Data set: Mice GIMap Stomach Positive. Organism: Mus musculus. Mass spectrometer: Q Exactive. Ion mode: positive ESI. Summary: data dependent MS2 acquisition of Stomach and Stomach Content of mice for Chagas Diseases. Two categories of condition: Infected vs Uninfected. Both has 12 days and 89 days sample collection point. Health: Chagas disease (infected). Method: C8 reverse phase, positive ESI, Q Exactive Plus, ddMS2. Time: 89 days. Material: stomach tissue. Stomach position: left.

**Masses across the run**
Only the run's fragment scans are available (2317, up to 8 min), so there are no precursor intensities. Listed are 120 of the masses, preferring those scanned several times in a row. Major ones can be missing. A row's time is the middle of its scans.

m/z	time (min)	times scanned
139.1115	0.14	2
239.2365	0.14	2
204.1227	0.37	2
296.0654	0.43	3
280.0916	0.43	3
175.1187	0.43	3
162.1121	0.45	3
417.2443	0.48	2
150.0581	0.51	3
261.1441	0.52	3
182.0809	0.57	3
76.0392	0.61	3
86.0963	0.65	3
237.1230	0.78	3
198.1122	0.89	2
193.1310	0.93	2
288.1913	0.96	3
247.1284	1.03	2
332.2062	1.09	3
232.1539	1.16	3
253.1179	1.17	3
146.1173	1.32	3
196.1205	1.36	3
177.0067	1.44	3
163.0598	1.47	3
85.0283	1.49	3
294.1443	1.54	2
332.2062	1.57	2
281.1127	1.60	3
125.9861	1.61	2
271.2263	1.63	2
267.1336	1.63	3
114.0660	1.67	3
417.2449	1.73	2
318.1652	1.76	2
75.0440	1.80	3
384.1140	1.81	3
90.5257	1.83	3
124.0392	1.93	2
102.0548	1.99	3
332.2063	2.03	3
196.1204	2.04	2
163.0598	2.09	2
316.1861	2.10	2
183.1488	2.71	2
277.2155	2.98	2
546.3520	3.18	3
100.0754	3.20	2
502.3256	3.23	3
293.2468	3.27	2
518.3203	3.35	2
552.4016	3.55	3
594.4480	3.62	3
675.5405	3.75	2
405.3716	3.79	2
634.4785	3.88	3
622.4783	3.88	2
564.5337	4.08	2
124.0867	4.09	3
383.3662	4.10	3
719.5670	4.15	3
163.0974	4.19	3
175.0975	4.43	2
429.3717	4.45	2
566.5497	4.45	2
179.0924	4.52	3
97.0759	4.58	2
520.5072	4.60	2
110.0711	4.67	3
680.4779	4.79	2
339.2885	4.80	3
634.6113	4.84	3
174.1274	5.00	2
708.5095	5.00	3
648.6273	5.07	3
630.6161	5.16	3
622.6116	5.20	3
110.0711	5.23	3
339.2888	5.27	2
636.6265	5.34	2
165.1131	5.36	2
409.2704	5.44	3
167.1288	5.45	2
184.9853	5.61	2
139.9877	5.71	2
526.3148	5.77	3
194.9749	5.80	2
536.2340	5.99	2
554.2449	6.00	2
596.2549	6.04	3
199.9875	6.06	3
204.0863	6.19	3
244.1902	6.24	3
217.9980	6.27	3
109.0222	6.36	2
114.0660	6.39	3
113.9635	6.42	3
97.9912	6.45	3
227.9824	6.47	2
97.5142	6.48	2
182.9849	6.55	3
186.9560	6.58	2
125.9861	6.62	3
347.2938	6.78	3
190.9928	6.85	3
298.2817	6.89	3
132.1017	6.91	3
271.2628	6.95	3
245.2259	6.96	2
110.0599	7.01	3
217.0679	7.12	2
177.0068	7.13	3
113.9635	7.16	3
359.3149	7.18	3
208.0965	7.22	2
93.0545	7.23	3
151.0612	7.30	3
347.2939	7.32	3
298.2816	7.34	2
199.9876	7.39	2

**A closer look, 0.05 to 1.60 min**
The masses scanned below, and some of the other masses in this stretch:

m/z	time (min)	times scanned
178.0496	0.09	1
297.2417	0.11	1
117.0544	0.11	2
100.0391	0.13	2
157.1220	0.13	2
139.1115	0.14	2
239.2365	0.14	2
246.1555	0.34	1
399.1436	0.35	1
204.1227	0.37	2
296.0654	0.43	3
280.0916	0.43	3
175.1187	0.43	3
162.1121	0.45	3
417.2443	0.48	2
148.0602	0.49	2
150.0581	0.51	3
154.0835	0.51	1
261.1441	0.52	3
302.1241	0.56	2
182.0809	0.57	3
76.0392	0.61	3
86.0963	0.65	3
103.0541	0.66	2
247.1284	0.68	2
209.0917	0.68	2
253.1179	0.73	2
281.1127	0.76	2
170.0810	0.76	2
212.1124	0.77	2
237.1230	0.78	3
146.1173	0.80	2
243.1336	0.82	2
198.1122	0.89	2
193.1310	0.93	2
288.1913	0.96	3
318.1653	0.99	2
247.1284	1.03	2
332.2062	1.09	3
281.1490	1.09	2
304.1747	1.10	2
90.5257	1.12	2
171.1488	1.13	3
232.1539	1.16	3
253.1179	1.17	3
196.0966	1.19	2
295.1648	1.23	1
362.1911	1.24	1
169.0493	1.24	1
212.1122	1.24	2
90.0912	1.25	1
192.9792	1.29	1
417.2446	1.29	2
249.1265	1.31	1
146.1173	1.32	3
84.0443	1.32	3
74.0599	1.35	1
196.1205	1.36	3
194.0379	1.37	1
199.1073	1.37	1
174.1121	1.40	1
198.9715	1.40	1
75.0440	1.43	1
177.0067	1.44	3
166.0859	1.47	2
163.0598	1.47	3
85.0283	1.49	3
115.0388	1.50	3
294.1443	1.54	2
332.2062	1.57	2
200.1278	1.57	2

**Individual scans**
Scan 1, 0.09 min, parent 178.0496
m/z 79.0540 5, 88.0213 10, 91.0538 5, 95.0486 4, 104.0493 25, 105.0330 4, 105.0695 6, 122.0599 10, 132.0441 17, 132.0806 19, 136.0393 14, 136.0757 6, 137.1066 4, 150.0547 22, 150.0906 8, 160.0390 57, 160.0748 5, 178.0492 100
Ion formula C9H8NO3+; adduct and structure open.
Peak assignments: 178.0492 C9H8NO3+ (precursor); 160.0390 C9H6NO2+ (H2O lost); 150.0547 C8H8NO2+ (CO lost); 136.0393 C7H6NO2+ (C2H2O lost); 132.0441 C8H6NO+ (CH2O2 lost); 122.0599 C7H8NO+ (C2O2 lost); 105.0330 C7H5O+ (C2H3NO2 lost); 104.0493 C7H6N+ (C2H2O3 lost); 95.0486 C6H7O+ (C3HNO2 lost); 91.0538 C7H7+ (C2HNO3 lost); 79.0540 C6H7+ (C3HNO3 lost)

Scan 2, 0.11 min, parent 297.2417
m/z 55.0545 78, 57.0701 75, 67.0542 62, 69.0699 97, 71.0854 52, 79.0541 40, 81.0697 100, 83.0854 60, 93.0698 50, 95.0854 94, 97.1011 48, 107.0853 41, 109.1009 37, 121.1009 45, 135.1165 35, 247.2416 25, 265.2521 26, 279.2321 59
C18H32O3, seen as [M+H]+: FA 18:2;O.
Peak assignments: 279.2321 C18H31O2+ (H2O lost); 135.1165 C10H15+; 121.1009 C9H13+; 109.1009 C8H13+; 107.0853 C8H11+; 97.1011 C7H13+; 95.0854 C7H11+; 93.0698 C7H9+; 83.0854 C6H11+; 81.0697 C6H9+; 79.0541 C6H7+; 71.0854 C5H11+; 69.0699 C5H9+; 67.0542 C5H7+; 57.0701 C4H9+; 55.0545 C4H7+

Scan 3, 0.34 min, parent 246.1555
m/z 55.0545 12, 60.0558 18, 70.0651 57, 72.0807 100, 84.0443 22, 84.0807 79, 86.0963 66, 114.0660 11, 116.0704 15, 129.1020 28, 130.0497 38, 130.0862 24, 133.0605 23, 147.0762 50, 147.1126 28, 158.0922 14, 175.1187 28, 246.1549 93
Likely formula C9H19N5O3 ([M+H]+, ion C9H20N5O3+). Likely class: Carboxylic acids and derivatives.
Candidates for C9H19N5O3 [M+H]+, with the chance of each: 0.15 alanylarginine, CC(N)C(=O)NC(CCCN=C(N)N)C(=O)O; 0.08 Arginylalanine, CC(NC(=O)C(N)CCCNC(=N)N)C(=O)O; 0.77 none of these
Peak assignments: 246.1549 C9H20N5O3+ (precursor); 175.1187 C6H15N4O2+ (C3H5NO lost); 158.0922 C6H12N3O2+ (C3H8N2O lost); 147.1126 C6H15N2O2+ (C3H5N3O lost); 147.0762 C5H11N2O3+ (C4H9N3 lost); 133.0605 C4H9N2O3+; 130.0862 C6H12NO2+; 130.0497 C5H8NO3+; 129.1020 C6H13N2O+; 116.0704 C5H10NO2+; 114.0660 C4H8N3O+; 86.0963 C5H12N+; 84.0807 C5H10N+; 84.0443 C4H6NO+; 72.0807 C4H10N+; 70.0651 C4H8N+; 55.0545 C4H7+

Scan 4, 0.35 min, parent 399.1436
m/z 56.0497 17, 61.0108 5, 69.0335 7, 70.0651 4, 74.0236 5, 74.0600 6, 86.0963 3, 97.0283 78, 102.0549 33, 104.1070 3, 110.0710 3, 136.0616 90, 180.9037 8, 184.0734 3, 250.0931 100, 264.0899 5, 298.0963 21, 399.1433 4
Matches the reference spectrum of S-adenosyl-L-methionine. Formula C15H23N6O5S, ion [M]+, structure C[S+](CCC(N)C(=O)O)CC1OC(n2cnc3c(N)ncnc32)C(O)C1O.
Peak assignments: 399.1433 C15H23N6O5S+ (precursor); 298.0963 C11H16N5O3S+; 264.0899 C10H18NO5S+; 250.0931 C10H12N5O3+ (*CC1OC(n2cnc3c(N)ncnc32)C(O)C1O); 136.0616 C5H6N5+ protonated adenine; 102.0549 C4H8NO2+ (*CCC(N)C(=O)O); 97.0283 C5H5O2+; 74.0600 C3H8NO+; 74.0236 C2H4NO2+; 69.0335 C4H5O+; 61.0108 C2H5S+; 56.0497 C3H6N+

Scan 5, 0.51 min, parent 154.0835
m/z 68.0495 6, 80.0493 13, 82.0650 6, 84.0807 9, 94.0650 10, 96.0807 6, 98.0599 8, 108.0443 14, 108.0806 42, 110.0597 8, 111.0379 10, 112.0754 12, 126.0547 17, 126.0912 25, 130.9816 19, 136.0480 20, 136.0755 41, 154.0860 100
Ion formula C8H12NO2+; adduct and structure open.
Peak assignments: 154.0860 C8H12NO2+ (precursor); 136.0755 C8H10NO+ (H2O lost); 126.0912 C7H12NO+ (CO lost); 126.0547 C6H8NO2+ (C2H4 lost); 112.0754 C6H10NO+ (C2H2O lost); 110.0597 C6H8NO+ (C2H4O lost); 108.0806 C7H10N+ (CH2O2 lost); 108.0443 C6H6NO+ (C2H6O lost); 98.0599 C5H8NO+ (C3H4O lost); 96.0807 C6H10N+ (C2H2O2 lost); 94.0650 C6H8N+ (C2H4O2 lost); 84.0807 C5H10N+ (C3H2O2 lost); 82.0650 C5H8N+ (C3H4O2 lost); 80.0493 C5H6N+ (C3H6O2 lost); 68.0495 C4H6N+ (C4H6O2 lost)

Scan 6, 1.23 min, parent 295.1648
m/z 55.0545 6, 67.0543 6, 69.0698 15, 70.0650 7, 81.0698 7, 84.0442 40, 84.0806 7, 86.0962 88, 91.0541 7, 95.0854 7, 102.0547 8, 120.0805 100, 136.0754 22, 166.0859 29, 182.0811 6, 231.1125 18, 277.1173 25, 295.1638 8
Likely formula C15H22N2O4 ([M+H]+, ion C15H23N2O4+).
Peak assignments: 295.1638 C15H23N2O4+ (precursor); 231.1125 C13H15N2O2+; 182.0811 C9H12NO3+; 166.0859 C9H12NO2+; 136.0754 C8H10NO+; 120.0805 C8H10N+; 102.0547 C4H8NO2+; 95.0854 C7H11+; 91.0541 C7H7+; 86.0962 C5H12N+; 84.0806 C5H10N+; 84.0442 C4H6NO+; 81.0698 C6H9+; 70.0650 C4H8N+; 69.0698 C5H9+; 67.0543 C5H7+; 55.0545 C4H7+

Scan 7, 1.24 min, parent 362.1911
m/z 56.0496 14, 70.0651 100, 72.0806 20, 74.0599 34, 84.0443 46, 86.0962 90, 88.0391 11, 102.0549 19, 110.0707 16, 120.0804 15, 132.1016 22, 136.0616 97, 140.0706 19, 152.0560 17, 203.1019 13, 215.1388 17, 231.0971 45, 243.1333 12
Tentatively Ile-Glu-Thr, CCC(C)C(N)C(=O)NC(CCC(=O)O)C(=O)NC(C(=O)O)C(C)O or a related isomer (C15H27N3O7, [M+H]+).
Candidates for C15H27N3O7 [M+H]+, with the chance of each: 0.42 Ile-Glu-Thr, CCC(C)C(N)C(=O)NC(CCC(=O)O)C(=O)NC(C(=O)O)C(C)O; 0.07 Leu-Glu-Thr, CC(C)CC(N)C(=O)NC(CCC(=O)O)C(=O)NC(C(=O)O)C(C)O; 0.51 none of these
Peak assignments: 243.1333 C11H19N2O4+; 231.0971 C9H15N2O5+; 215.1388 C10H19N2O3+; 203.1019 C8H15N2O4+; 152.0560 C4H10NO5+; 140.0706 C7H10NO2+; 132.1016 C6H14NO2+; 120.0804 C8H10N+; 110.0707 C5H8N3+; 102.0549 C4H8NO2+; 88.0391 C3H6NO2+; 86.0962 C5H12N+; 84.0443 C4H6NO+; 74.0599 C3H8NO+; 72.0806 C4H10N+; 70.0651 C4H8N+; 56.0496 C3H6N+

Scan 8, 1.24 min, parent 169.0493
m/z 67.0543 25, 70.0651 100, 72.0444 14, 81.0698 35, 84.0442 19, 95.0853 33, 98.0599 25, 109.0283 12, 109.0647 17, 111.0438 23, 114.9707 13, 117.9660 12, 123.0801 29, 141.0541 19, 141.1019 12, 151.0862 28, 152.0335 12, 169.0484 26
Losses from the precursor: CO to 141.0541, C2H4O2 to 109.0283. Small ions: 141.0541 C7H9O3+, 111.0438 C6H7O2+, 109.0647 C7H9O+, 109.0283 C6H5O2+, 81.0698 C6H9+, 67.0543 C5H7+.

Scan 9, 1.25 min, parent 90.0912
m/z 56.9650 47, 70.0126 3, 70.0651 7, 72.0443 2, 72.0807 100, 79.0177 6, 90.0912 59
Tentatively Dimethylethanolamine, CN(C)CCO or a related isomer (C4H11NO, [M+H]+).
Candidates for C4H11NO [M+H]+, with the chance of each: 0.49 Dimethylethanolamine, CN(C)CCO; 0.51 none of these
Peak assignments: 90.0912 C4H12NO+ (precursor); 72.0807 C4H10N+ (H2O lost)

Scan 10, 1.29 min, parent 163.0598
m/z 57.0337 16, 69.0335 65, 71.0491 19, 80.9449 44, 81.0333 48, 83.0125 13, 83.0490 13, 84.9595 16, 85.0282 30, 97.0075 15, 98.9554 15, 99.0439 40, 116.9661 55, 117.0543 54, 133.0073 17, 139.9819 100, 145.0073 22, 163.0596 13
Ion formula C6H11O5+; adduct and structure open.
Peak assignments: 163.0596 C6H11O5+ (precursor); 117.0543 C5H9O3+ (CH2O2 lost); 99.0439 C5H7O2+ (CH2O2 + H2O lost); 85.0282 C4H5O2+ (C2H6O3 lost); 83.0490 C5H7O+ (CH4O4 lost); 83.0125 C4H3O2+; 81.0333 C5H5O+; 71.0491 C4H7O+ (C2H4O4 lost); 69.0335 C4H5O+ (C2H6O4 lost); 57.0337 C3H5O+

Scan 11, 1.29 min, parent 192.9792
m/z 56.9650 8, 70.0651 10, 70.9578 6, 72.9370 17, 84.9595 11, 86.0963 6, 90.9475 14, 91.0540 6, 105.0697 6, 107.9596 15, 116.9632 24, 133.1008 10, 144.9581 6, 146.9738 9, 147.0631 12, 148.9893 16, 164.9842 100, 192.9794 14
Reads as iron adduct ion (FeC4H9O5+).

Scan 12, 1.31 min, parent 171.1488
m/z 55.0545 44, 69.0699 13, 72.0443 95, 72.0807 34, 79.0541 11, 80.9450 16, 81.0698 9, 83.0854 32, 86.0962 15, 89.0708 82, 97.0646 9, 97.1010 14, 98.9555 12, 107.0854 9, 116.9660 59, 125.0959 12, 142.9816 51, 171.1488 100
Likely formula C9H18N2O ([M+H]+, ion C9H19N2O+).
Candidates for C9H18N2O [M+H]+, with the chance of each: 0.16 3-Cyclohexyl-1,1-dimethylurea, CN(C)C(=O)NC1CCCCC1; 0.84 none of these
Peak assignments: 171.1488 C9H19N2O+ (precursor); 125.0959 C8H13O+ (CH6N2 lost); 107.0854 C8H11+; 97.1010 C7H13+ (C2H6N2O lost); 97.0646 C6H9O+ (C3H10N2 lost); 89.0708 C3H9N2O+ (C6H10 lost); 86.0962 C5H12N+ (C4H7NO lost); 83.0854 C6H11+ (C3H8N2O lost); 81.0698 C6H9+ (C3H10N2O lost); 79.0541 C6H7+; 72.0807 C4H10N+ (C5H9NO lost); 72.0443 C3H6NO+ (C6H13N lost); 69.0699 C5H9+; 55.0545 C4H7+

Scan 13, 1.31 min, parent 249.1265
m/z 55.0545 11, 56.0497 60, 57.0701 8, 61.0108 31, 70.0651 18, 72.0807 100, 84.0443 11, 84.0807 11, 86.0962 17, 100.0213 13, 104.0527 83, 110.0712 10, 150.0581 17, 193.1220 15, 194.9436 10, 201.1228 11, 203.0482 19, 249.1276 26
[M+H]+ of C10H20N2O3S; probably CSCCC(NC(=O)C(N)C(C)C)C(=O)O or a near isomer.
Peak assignments: 249.1276 C10H21N2O3S+ (precursor); 201.1228 C9H17N2O3+ (CH4S lost); 150.0581 C5H12NO2S+ (C5H9NO lost); 104.0527 C4H10NS+; 100.0213 C4H6NS+; 86.0962 C5H12N+; 84.0807 C5H10N+; 84.0443 C4H6NO+; 72.0807 C4H10N+; 70.0651 C4H8N+; 61.0108 C2H5S+; 57.0701 C4H9+; 56.0497 C3H6N+; 55.0545 C4H7+

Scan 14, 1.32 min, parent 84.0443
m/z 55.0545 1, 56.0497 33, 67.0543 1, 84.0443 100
Likely formula C4H5NO ([M+H]+, ion C4H6NO+).
Peak assignments: 84.0443 C4H6NO+ (precursor); 56.0497 C3H6N+ (CO lost)

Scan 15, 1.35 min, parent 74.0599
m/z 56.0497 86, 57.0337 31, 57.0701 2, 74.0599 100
Ion formula C3H8NO+; adduct and structure open. May be an in-source fragment.
Peak assignments: 74.0599 C3H8NO+ (precursor); 57.0337 C3H5O+ (NH3 lost); 56.0497 C3H6N+ (H2O lost)

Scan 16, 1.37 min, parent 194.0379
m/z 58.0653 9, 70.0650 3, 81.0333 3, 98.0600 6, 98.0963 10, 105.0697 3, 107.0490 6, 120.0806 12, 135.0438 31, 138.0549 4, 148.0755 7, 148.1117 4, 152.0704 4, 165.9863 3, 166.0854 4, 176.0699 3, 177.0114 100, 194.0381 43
Reads as iron adduct ion (FeC9H14O+).

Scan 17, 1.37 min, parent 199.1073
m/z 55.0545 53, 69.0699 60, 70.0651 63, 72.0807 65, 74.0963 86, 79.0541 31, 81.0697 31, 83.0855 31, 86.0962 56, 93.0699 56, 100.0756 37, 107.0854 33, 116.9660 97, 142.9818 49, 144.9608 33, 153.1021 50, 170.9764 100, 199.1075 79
Best ion formula, uncertain: C9H15N2O3+.
Candidates for C9H14N2O3 [M+H]+, with the chance of each: 0.10 Metharbital, CCC1(CC)C(=O)NC(=O)N(C)C1=O; 0.90 none of these
Peak assignments: 199.1075 C9H15N2O3+ (precursor); 153.1021 C8H13N2O+ (CH2O2 lost); 107.0854 C8H11+ (CH4N2O3 lost); 100.0756 C5H10NO+ (C4H5NO2 lost); 93.0699 C7H9+; 86.0962 C5H12N+; 83.0855 C6H11+; 81.0697 C6H9+; 79.0541 C6H7+; 74.0963 C4H12N+; 72.0807 C4H10N+; 70.0651 C4H8N+; 69.0699 C5H9+; 55.0545 C4H7+

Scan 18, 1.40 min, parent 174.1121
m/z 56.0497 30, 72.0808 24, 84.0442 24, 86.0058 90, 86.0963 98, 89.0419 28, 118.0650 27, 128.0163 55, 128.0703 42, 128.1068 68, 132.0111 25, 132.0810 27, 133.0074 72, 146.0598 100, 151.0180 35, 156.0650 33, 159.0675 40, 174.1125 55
Likely formula C8H15NO3 ([M+H]+, ion C8H16NO3+).

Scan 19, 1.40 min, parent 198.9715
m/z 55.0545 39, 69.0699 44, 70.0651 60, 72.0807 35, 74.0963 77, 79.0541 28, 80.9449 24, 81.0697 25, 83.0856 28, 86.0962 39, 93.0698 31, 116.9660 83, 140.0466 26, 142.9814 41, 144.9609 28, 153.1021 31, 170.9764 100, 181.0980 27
Losses from the precursor: CO to 170.9764.

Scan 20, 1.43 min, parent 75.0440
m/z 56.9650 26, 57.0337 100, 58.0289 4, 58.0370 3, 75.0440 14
Likely formula C3H6O2 ([M+H]+, ion C3H7O2+).
Candidates, with the chance of each: 0.21 propionate, CCC(=O)O as [M+H]+; 0.13 Reuterin, O=CCCO as [M+H]+; 0.11 Hydroxyacetone, CC(=O)CO as [M+H]+; 0.05 Glycerol, OCC(O)CO as [M+H-H2O]+; 0.50 none of these
Peak assignments: 75.0440 C3H7O2+ (precursor); 57.0337 C3H5O+ (H2O lost)

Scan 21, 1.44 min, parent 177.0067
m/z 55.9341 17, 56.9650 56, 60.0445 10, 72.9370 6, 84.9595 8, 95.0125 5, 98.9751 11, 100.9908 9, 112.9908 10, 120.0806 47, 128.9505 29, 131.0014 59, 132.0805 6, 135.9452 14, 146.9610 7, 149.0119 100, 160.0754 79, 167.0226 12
Reads as calcium adduct ion (CaC4H9O5+).

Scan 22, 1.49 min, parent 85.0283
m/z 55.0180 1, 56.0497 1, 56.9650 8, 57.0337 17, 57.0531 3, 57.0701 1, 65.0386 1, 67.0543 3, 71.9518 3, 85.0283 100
Likely formula C4H4O2 ([M+H]+, ion C4H5O2+).
Peak assignments: 85.0283 C4H5O2+ (precursor); 57.0337 C3H5O+ (CO lost); 55.0180 C3H3O+ (CH2O lost)

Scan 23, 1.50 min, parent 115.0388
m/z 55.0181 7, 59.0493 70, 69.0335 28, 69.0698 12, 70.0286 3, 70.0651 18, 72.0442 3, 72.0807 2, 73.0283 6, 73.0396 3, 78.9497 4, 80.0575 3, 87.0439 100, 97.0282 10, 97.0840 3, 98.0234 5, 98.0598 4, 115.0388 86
Losses from the precursor: CO to 87.0439, CH2O2 to 69.0335. Small ions: 97.0282 C5H5O2+, 87.0439 C4H7O2+, 73.0283 C3H5O2+, 69.0335 C4H5O+, 59.0493 C3H7O+, 55.0181 C3H3O+.

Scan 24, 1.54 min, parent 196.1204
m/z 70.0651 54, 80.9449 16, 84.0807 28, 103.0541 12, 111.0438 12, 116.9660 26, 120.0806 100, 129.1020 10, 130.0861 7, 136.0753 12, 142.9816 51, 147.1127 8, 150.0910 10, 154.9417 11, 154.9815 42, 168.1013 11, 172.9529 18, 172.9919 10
Small ions: 150.0910 C9H12NO+, 136.0753 C8H10NO+, 130.0861 C6H12NO2+, 129.1020 C6H13N2O+, 120.0806 C8H10N+. Commonly read as 120.0806 (phenylalanine immonium), though other structures fit.

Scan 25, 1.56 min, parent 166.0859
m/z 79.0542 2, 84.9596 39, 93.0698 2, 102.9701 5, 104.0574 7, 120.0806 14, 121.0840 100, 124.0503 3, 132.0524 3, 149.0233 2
Best ion formula, uncertain: C9H12NO2+. Some main peaks are unassigned, so the spectrum may be mixed.

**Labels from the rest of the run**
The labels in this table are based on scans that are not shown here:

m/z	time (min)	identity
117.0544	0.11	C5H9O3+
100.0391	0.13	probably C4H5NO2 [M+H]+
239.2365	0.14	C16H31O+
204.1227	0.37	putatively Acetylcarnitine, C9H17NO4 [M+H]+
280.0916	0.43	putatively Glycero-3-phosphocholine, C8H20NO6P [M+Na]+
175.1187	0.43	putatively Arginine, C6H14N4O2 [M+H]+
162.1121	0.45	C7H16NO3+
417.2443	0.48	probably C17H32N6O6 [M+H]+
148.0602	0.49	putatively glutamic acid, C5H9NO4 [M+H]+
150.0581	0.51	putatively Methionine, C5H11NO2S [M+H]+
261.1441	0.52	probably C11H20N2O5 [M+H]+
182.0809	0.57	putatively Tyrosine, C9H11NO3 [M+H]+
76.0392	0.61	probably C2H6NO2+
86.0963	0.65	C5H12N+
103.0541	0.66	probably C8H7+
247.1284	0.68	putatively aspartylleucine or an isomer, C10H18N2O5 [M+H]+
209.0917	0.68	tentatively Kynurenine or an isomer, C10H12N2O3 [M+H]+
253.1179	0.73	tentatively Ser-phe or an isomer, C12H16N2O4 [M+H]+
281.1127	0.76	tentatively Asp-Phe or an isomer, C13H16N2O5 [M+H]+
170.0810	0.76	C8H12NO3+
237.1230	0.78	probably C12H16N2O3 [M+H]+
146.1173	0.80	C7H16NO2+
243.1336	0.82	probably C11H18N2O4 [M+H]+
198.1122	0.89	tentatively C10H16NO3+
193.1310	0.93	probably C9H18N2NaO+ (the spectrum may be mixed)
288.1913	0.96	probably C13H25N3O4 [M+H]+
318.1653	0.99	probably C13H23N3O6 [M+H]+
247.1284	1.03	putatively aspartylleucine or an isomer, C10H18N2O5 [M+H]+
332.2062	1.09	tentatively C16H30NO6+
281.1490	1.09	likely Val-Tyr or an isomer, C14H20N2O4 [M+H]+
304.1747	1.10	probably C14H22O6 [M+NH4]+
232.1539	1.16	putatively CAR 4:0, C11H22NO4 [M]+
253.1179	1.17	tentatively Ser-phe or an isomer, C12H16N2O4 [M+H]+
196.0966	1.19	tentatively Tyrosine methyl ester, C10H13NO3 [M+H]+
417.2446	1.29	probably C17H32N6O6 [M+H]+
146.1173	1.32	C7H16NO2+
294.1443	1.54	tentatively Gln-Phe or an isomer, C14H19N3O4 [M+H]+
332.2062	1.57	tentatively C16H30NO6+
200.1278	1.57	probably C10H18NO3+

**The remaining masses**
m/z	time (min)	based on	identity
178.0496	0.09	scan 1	C9H8NO3+
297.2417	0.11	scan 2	putatively FA 18:2;O, C18H32O3 [M+H]+
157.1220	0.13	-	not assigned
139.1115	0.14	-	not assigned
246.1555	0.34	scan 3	probably C9H19N5O3 [M+H]+
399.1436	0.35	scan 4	putatively S-adenosyl-L-methionine, C15H23N6O5S [M]+
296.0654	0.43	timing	probably [M+K]+ of the molecule that gives 280.0916 (putatively Glycero-3-phosphocholine)
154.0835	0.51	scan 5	C8H12NO2+
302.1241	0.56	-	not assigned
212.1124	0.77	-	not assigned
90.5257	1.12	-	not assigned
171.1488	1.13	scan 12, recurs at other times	probably C9H18N2O [M+H]+ (perhaps background, or a peak's tail)
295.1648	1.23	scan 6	probably C15H22N2O4 [M+H]+
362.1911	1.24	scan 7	tentatively Ile-Glu-Thr or an isomer, C15H27N3O7 [M+H]+
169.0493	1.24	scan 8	not assigned
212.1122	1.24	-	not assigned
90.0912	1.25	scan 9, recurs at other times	tentatively Dimethylethanolamine or an isomer, C4H11NO [M+H]+ (perhaps background, or a peak's tail)
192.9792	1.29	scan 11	probably an iron adduct ion
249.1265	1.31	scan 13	likely CSCCC(NC(=O)C(N)C(C)C)C(=O)O or an isomer, C10H20N2O3S [M+H]+
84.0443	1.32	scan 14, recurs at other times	probably C4H5NO [M+H]+ (perhaps background, or a peak's tail)
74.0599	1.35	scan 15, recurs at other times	C3H8NO+ (perhaps background, or a peak's tail)
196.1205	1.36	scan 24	not assigned
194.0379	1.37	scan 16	probably an iron adduct ion
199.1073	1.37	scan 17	tentatively C9H15N2O3+
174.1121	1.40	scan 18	probably C8H15NO3 [M+H]+
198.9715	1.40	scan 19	not assigned
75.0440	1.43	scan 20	probably C3H6O2 [M+H]+
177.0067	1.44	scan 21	probably a calcium adduct ion
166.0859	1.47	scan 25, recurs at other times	tentatively C9H12NO2+ (the spectrum may be mixed) (perhaps background, or a peak's tail)
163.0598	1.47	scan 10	C6H11O5+
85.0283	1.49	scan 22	probably C4H4O2 [M+H]+
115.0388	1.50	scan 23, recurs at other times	not assigned (perhaps background, or a peak's tail)

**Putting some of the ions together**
- At 0.43 min, 2 masses probably come from one molecule, putatively Glycero-3-phosphocholine (C8H20NO6P): 280.0916 [M+Na]+ and 296.0654 [M+K]+.